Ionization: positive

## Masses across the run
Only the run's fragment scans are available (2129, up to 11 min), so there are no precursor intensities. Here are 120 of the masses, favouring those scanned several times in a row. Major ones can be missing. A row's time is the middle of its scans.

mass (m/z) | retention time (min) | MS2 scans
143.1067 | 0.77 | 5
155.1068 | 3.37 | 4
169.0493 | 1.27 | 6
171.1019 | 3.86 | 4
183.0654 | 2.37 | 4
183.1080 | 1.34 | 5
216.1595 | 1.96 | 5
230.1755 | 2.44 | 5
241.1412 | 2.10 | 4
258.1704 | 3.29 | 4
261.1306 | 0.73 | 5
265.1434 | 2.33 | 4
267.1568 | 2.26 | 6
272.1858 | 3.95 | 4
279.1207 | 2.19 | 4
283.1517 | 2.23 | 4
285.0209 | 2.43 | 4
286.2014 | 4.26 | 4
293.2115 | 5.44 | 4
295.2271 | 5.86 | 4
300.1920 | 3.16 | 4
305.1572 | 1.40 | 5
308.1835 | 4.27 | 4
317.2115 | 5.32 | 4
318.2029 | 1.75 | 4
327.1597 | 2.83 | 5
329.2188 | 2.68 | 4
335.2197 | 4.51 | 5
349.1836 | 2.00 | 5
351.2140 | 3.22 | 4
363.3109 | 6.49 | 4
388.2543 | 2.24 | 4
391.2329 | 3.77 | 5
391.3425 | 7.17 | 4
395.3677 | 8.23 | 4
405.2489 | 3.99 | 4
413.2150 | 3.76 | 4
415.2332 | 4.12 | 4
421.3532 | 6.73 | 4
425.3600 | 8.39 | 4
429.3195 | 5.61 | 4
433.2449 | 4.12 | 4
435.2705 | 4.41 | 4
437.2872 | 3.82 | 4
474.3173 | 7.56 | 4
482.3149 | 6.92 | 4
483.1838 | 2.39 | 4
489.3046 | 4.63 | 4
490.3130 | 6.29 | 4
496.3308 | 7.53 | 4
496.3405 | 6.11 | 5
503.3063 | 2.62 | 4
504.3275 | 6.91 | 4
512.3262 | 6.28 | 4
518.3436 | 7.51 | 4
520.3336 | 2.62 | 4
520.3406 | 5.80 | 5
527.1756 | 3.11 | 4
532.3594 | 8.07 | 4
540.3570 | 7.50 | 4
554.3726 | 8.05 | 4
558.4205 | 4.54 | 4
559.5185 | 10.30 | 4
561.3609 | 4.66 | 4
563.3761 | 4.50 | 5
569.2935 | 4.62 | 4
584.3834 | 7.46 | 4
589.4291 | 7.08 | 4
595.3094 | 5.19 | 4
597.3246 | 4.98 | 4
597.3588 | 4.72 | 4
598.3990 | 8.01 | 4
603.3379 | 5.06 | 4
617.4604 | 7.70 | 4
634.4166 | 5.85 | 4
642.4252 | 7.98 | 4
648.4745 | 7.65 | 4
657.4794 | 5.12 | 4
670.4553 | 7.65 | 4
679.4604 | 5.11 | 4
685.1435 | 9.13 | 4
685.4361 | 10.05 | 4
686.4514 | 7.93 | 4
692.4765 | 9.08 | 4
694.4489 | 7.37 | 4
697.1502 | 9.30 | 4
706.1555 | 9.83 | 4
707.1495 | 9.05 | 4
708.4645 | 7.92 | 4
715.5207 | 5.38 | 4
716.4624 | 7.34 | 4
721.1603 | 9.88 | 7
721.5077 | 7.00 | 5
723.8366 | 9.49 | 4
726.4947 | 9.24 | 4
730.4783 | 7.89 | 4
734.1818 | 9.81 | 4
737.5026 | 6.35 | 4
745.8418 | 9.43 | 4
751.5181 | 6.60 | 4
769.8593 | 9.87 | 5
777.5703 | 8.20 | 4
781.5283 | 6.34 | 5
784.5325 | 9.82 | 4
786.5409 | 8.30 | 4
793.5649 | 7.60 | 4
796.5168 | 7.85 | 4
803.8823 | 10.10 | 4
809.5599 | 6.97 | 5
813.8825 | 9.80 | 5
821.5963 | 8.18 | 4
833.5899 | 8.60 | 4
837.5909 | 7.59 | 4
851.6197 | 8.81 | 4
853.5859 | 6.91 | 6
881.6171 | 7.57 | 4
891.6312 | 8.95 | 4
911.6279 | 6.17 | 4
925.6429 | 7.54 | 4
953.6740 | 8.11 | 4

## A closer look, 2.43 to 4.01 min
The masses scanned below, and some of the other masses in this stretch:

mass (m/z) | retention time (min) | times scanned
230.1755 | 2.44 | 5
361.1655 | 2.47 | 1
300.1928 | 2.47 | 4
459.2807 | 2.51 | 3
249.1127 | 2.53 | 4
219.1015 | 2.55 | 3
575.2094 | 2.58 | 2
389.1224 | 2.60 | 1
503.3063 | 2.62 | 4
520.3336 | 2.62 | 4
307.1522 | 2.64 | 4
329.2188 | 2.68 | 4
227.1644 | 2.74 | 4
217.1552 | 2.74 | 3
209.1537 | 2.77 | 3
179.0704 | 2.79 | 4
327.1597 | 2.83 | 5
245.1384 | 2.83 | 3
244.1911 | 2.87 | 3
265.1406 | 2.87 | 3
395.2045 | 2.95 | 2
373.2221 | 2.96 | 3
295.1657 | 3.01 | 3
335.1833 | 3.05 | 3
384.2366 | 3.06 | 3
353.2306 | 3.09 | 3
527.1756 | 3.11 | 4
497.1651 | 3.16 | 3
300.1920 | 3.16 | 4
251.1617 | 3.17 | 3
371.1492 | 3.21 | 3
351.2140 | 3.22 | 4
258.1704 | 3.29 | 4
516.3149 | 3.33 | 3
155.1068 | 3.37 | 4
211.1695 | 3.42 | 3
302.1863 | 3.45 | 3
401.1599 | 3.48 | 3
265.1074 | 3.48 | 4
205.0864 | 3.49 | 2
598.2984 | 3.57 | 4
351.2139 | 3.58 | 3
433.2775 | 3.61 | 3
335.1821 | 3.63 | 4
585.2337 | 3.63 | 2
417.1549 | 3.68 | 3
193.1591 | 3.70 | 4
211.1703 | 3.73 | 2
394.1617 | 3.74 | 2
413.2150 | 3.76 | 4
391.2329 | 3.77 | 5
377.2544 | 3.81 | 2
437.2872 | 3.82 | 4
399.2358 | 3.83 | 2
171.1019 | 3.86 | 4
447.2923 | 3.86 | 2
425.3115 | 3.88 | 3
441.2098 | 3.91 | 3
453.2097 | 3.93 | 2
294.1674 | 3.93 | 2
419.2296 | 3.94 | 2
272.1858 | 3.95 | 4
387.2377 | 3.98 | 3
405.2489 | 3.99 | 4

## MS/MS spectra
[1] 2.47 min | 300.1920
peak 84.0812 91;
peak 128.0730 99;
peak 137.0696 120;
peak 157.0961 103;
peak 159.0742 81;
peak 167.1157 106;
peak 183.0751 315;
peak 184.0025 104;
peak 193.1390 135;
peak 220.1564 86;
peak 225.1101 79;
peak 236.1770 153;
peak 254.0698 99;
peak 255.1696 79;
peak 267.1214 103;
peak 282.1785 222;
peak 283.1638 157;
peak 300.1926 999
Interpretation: Best ion formula, uncertain: C14H26N3O4+. The call may need more than this one scan.

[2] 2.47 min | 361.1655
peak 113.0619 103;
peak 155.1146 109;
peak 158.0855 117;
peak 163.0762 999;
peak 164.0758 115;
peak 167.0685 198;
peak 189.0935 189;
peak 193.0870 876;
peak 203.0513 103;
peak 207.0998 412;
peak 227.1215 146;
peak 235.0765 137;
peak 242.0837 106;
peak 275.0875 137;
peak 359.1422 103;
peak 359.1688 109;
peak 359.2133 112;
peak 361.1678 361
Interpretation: Best ion formula, uncertain: C20H25O6+. This scan alone may not settle the call.

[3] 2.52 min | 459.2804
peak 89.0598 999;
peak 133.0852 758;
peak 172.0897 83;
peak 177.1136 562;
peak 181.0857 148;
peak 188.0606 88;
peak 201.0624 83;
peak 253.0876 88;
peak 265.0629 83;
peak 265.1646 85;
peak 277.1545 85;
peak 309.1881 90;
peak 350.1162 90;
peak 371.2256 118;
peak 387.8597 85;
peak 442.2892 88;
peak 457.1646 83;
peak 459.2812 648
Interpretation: Likely decaethylene glycol, OCCOCCOCCOCCOCCOCCOCCOCCOCCOCCO (C20H42O11, [M+H]+). Likely class: Organooxygen compounds.
Candidates for C20H42O11 [M+H]+, with the chance of each:
  decaethylene glycol, OCCOCCOCCOCCOCCOCCOCCOCCOCCOCCO, p=83%
  something else, p=17%
Fragment ions:
  m/z 459.2812 precursor
  m/z 371.2256 C16H35O9+ (*OCCOCCOCCOCCOCCOCCOCCOCCO)
  m/z 265.1646 C12H25O6+ (*CCOCCOCCOCCOCCOCCO)
  m/z 181.0857 C10H13O3+
  m/z 133.0852 C6H13O3+ (*CCOCCOCCO)
  m/z 89.0598 C4H9O2+ (*CCOCCO)

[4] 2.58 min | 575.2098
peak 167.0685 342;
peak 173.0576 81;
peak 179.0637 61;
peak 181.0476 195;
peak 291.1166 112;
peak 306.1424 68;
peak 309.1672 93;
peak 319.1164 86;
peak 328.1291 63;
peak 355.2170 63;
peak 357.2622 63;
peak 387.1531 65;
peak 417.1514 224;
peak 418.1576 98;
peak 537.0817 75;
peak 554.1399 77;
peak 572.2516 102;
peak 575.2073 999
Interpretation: Composition C27H36NaO12+; not identified further.
Fragment ions:
  m/z 575.2073 precursor
  m/z 417.1514 C20H26NaO8+
  m/z 328.1291 C19H20O5+•
  m/z 319.1164 C17H19O6+
  m/z 309.1672 C15H26NaO5+
  m/z 306.1424 C15H23NaO5+•
  m/z 291.1166 C23H15+
  m/z 181.0476 C7H10NaO4+
  m/z 173.0576 C9H10NaO2+
  m/z 167.0685 C7H12NaO3+

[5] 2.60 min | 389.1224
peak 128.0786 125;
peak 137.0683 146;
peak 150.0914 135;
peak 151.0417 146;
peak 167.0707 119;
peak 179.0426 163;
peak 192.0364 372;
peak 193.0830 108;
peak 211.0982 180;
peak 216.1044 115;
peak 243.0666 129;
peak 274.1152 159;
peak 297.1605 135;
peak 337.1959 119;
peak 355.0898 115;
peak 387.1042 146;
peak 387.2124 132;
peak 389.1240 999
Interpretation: Low-mass fragments fit 167.0707 C9H11O3+, 150.0914 C9H12NO+. Formula: undetermined. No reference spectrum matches.

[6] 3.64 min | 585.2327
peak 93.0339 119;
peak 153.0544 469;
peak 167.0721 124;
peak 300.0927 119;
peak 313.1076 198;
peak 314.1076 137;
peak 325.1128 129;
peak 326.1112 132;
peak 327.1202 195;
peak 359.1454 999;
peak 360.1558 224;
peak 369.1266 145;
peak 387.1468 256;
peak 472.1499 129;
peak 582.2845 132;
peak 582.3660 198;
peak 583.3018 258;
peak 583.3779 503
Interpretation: Best ion formula, uncertain: C31H37O11+. This scan alone may not settle the call.

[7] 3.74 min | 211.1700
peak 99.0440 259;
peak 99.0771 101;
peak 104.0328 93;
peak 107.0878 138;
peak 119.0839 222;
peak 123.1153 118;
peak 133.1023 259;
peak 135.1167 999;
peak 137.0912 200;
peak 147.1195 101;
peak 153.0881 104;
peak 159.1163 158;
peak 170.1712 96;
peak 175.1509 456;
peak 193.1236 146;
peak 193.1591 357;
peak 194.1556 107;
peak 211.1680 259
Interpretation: Best ion formula, uncertain: C13H23O2+.

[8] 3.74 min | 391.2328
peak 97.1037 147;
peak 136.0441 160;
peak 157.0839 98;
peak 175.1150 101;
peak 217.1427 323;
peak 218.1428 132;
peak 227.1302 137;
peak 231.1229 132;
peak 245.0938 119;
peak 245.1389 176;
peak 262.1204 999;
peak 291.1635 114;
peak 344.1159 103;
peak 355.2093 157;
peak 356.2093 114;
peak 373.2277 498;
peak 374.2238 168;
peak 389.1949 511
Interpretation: Best ion formula, uncertain: C19H35O8+. This scan alone may not settle the call.

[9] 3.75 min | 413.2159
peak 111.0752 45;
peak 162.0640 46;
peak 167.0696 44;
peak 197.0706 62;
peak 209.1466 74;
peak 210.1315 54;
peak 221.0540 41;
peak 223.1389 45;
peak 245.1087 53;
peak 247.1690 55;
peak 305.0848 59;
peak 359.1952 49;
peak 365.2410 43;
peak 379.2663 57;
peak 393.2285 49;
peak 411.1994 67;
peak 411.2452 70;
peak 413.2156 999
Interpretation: Best ion formula, uncertain: C21H33O8+. This scan alone may not settle the call.

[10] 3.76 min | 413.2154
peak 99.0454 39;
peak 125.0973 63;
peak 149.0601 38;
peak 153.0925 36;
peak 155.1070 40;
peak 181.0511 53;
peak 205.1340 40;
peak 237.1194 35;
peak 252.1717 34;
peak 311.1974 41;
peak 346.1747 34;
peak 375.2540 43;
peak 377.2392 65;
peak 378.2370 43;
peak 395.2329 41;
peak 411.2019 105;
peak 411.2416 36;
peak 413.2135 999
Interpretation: Precursor loses HCl to 377.2392. Low-mass fragments fit 155.1070 C9H15O2+. Formula: undetermined. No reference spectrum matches.

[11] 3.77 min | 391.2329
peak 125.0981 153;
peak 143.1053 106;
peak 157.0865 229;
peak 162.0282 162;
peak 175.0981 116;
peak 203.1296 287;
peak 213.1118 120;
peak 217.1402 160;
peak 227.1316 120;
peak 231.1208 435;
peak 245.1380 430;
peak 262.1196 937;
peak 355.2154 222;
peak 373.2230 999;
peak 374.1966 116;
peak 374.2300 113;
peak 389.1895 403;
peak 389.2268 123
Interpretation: Best ion formula, uncertain: C19H35O8+. This scan alone may not settle the call.

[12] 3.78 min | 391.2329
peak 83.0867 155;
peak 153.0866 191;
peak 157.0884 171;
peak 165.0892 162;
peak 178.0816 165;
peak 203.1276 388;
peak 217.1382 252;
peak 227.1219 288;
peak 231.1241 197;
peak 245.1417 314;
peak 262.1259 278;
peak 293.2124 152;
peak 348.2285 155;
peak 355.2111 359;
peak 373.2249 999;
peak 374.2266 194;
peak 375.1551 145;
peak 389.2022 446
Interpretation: Best ion formula, uncertain: C19H35O8+. This scan alone may not settle the call.

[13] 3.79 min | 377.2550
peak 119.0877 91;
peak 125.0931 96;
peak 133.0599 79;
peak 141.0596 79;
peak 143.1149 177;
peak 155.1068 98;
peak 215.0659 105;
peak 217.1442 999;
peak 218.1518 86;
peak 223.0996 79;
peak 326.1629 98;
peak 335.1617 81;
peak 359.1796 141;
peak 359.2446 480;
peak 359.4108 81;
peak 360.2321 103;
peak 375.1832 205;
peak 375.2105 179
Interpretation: Best ion formula, uncertain: C19H37O7+. This scan alone may not settle the call.

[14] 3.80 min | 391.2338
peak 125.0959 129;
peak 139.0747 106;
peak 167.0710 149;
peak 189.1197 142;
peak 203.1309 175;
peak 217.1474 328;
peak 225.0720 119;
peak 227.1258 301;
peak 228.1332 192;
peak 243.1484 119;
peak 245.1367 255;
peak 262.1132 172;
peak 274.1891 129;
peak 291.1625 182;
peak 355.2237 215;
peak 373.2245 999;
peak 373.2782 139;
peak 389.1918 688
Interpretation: Best ion formula, uncertain: C19H35O8+. This scan alone may not settle the call.

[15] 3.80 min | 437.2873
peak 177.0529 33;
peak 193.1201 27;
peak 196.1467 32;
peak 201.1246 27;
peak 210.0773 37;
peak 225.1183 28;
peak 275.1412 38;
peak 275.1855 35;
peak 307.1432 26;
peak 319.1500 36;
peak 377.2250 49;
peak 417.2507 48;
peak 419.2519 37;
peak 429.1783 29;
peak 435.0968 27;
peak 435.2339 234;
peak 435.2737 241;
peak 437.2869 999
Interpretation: Best ion formula, uncertain: C25H41O6+. This scan alone may not settle the call.

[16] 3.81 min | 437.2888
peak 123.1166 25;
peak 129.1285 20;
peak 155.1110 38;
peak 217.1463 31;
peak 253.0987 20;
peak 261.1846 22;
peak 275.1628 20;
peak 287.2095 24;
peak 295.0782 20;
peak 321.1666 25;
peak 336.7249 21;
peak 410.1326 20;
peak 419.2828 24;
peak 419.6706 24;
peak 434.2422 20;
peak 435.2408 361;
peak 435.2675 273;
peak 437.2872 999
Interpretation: Best ion formula, uncertain: C25H41O6+. This scan alone may not settle the call.

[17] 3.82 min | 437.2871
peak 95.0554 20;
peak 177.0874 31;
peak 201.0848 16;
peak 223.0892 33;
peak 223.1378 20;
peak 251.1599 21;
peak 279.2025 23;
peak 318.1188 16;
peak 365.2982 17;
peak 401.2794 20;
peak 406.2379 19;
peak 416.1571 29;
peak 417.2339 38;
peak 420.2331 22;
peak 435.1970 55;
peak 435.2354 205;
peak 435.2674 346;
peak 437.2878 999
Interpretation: Best ion formula, uncertain: C25H41O6+. This scan alone may not settle the call.

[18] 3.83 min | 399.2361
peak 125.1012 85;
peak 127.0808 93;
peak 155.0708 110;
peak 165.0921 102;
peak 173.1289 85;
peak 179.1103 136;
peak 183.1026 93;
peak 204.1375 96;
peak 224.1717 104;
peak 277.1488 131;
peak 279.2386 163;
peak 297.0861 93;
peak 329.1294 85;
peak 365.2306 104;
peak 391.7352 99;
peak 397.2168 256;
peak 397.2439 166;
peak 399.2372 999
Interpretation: Best ion formula, uncertain: C21H35O7+. This scan alone may not settle the call.

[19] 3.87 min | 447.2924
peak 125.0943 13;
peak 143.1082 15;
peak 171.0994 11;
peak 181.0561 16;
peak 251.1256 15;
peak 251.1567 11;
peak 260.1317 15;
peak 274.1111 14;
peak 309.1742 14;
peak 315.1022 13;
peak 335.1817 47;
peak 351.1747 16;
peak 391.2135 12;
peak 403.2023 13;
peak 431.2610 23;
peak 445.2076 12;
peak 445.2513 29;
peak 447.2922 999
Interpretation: Best ion formula, uncertain: C21H44NaO8+. Another ion of the same compound would help confirm this.

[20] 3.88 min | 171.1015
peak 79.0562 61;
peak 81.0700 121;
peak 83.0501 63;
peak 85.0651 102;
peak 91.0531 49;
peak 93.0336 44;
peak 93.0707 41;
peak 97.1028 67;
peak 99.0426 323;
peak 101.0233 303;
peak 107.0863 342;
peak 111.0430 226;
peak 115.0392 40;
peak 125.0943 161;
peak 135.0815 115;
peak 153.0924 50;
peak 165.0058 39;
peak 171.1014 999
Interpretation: Ion C9H15O3+, likely [M+H]+ of C9H14O3; structure open. This scan alone may not settle the call.
Fragment ions:
  m/z 171.1014 precursor
  m/z 115.0392 C5H7O3+ loss of C4H8
  m/z 111.0430 C6H7O2+ loss of C3H8O
  m/z 107.0863 C8H11+ loss of CH2O2 + H2O
  m/z 101.0233 C4H5O3+ loss of C5H10
  m/z 93.0707 C7H9+ loss of C2H6O3
  m/z 93.0336 C6H5O+
  m/z 91.0531 C7H7+
  m/z 85.0651 C5H9O+ loss of C4H6O2
  m/z 81.0700 C6H9+ loss of C3H6O3

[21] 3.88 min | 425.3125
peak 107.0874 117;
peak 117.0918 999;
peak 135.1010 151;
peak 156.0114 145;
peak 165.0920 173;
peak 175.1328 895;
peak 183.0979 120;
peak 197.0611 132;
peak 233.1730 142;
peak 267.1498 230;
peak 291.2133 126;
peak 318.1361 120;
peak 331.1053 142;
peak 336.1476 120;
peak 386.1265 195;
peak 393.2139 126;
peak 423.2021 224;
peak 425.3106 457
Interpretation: Composition C21H45O8+; not identified further. This scan alone may not settle the call.

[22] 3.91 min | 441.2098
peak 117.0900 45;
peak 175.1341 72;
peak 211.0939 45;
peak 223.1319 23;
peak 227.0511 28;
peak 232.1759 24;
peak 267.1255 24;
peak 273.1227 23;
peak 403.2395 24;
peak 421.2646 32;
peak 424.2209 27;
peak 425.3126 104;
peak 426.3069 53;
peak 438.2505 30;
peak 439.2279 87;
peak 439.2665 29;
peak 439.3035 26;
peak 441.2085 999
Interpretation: Best ion formula, uncertain: C20H34NaO9+. Another ion of the same compound would help confirm this.

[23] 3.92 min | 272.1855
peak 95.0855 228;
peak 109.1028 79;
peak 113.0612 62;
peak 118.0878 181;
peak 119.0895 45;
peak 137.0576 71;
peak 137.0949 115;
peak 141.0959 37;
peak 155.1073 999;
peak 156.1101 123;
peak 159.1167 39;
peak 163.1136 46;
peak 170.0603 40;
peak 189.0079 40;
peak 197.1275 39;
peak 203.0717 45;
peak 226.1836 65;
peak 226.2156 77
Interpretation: Best ion formula, uncertain: C14H26NO4+. Likely class: Carboxylic acids and derivatives.
Fragment ions:
  m/z 155.1073 C9H15O2+
  m/z 137.0949 C9H13O+
  m/z 95.0855 C7H11+

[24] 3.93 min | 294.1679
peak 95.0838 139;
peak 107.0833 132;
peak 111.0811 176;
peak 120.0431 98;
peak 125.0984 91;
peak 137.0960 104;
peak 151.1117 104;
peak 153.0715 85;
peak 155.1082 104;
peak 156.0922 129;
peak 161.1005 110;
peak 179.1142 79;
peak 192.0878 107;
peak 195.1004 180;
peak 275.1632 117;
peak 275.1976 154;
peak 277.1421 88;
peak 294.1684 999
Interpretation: Best ion formula, uncertain: C14H25NNaO4+. This scan alone may not settle the call.

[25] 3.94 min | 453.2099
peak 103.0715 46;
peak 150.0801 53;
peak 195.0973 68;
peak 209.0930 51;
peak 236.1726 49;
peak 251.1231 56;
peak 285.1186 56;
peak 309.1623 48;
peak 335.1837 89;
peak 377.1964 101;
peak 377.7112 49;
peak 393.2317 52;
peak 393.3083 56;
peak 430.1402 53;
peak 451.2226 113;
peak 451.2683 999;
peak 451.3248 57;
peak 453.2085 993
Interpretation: Best ion formula, uncertain: C21H34NaO9+. Another ion of the same compound would help confirm this.

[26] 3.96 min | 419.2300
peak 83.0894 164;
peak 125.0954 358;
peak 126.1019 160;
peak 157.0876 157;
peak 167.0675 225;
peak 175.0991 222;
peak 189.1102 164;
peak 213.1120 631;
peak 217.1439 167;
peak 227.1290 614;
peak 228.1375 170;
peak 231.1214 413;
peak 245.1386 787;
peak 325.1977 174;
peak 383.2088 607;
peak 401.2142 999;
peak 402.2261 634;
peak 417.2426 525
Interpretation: Best ion formula, uncertain: C21H31N4O5+. This scan alone may not settle the call.
Fragment ions:
  m/z 402.2261 C21H30N4O4+•
  m/z 383.2088 C21H27N4O3+ loss of 2 H2O
  m/z 325.1977 C16H27N3O4+•
  m/z 231.1214 C11H19O5+
  m/z 228.1375 C15H18NO+
  m/z 227.1290 C13H15N4+
  m/z 213.1120 C11H17O4+
  m/z 175.0991 C11H13NO+•
  m/z 157.0876 C11H11N+•
  m/z 126.1019 C6H12N3+
  m/z 125.0954 C8H13O+

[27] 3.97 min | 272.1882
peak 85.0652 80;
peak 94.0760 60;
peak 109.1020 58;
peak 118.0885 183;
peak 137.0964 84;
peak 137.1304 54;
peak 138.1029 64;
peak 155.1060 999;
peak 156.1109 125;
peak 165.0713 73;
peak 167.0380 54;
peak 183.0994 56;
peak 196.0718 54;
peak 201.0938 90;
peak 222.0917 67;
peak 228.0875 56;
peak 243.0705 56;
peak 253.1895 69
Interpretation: Formula: undetermined. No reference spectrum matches.

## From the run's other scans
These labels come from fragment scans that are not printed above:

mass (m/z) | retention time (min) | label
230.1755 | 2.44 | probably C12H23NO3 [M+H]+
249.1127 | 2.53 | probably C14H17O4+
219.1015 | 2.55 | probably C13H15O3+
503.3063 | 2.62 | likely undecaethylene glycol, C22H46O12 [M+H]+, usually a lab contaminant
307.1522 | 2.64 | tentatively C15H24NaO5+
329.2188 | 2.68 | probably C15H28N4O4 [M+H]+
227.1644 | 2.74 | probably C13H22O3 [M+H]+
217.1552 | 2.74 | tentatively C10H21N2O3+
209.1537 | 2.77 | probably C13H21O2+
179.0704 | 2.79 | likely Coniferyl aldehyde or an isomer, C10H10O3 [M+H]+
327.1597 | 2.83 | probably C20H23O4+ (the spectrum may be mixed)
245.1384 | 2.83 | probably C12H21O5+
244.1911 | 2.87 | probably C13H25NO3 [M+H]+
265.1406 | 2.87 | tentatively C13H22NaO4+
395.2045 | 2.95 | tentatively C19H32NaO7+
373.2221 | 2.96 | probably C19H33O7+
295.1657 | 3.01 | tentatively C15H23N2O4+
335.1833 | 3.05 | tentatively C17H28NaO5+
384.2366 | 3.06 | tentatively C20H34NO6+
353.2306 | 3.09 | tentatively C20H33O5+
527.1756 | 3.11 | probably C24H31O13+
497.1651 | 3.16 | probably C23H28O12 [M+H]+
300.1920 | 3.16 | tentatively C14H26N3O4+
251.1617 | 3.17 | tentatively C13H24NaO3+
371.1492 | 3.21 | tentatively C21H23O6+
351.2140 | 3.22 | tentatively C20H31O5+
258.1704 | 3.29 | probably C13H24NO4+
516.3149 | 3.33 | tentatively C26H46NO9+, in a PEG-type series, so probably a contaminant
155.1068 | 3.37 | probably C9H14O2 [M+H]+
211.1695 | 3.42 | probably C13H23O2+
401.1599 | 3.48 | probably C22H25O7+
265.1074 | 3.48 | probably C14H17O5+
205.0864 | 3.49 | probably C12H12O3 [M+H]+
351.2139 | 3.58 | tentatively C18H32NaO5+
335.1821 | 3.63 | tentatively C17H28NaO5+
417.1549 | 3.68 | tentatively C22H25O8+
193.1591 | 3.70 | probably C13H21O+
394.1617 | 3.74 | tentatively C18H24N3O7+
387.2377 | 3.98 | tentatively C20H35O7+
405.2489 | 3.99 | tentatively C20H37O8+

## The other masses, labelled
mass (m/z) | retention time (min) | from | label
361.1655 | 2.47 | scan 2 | tentatively C20H25O6+
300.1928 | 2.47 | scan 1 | tentatively C14H26N3O4+
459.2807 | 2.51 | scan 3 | likely decaethylene glycol, C20H42O11 [M+H]+, usually a lab contaminant
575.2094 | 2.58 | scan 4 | C27H36NaO12+
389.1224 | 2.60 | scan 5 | unlabelled
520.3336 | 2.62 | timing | probably [M+NH4]+ of the molecule that gives 503.3063 (likely undecaethylene glycol), usually a lab contaminant
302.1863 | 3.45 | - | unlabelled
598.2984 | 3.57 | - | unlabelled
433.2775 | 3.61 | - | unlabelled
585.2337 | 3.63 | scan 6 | tentatively C31H37O11+
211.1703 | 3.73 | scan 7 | tentatively C13H23O2+
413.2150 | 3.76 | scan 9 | tentatively C21H33O8+
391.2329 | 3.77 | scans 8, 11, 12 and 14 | tentatively C19H35O8+
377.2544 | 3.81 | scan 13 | tentatively C19H37O7+
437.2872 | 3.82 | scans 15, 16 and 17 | tentatively C25H41O6+
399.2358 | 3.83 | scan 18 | tentatively C21H35O7+
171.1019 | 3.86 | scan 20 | probably C9H14O3 [M+H]+
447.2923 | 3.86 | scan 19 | tentatively C21H44NaO8+
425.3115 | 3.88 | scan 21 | probably C21H45O8+
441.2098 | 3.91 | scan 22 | tentatively C20H34NaO9+
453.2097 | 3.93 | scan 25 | tentatively C21H34NaO9+
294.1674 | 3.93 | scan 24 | tentatively C14H25NNaO4+
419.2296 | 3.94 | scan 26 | tentatively C21H31N4O5+
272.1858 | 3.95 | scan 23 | tentatively C14H26NO4+

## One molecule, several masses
- At 2.62 min, 2 masses probably come from one molecule, likely undecaethylene glycol (C22H46O12), usually a lab contaminant: 503.3063 [M+H]+ and 520.3336 [M+NH4]+.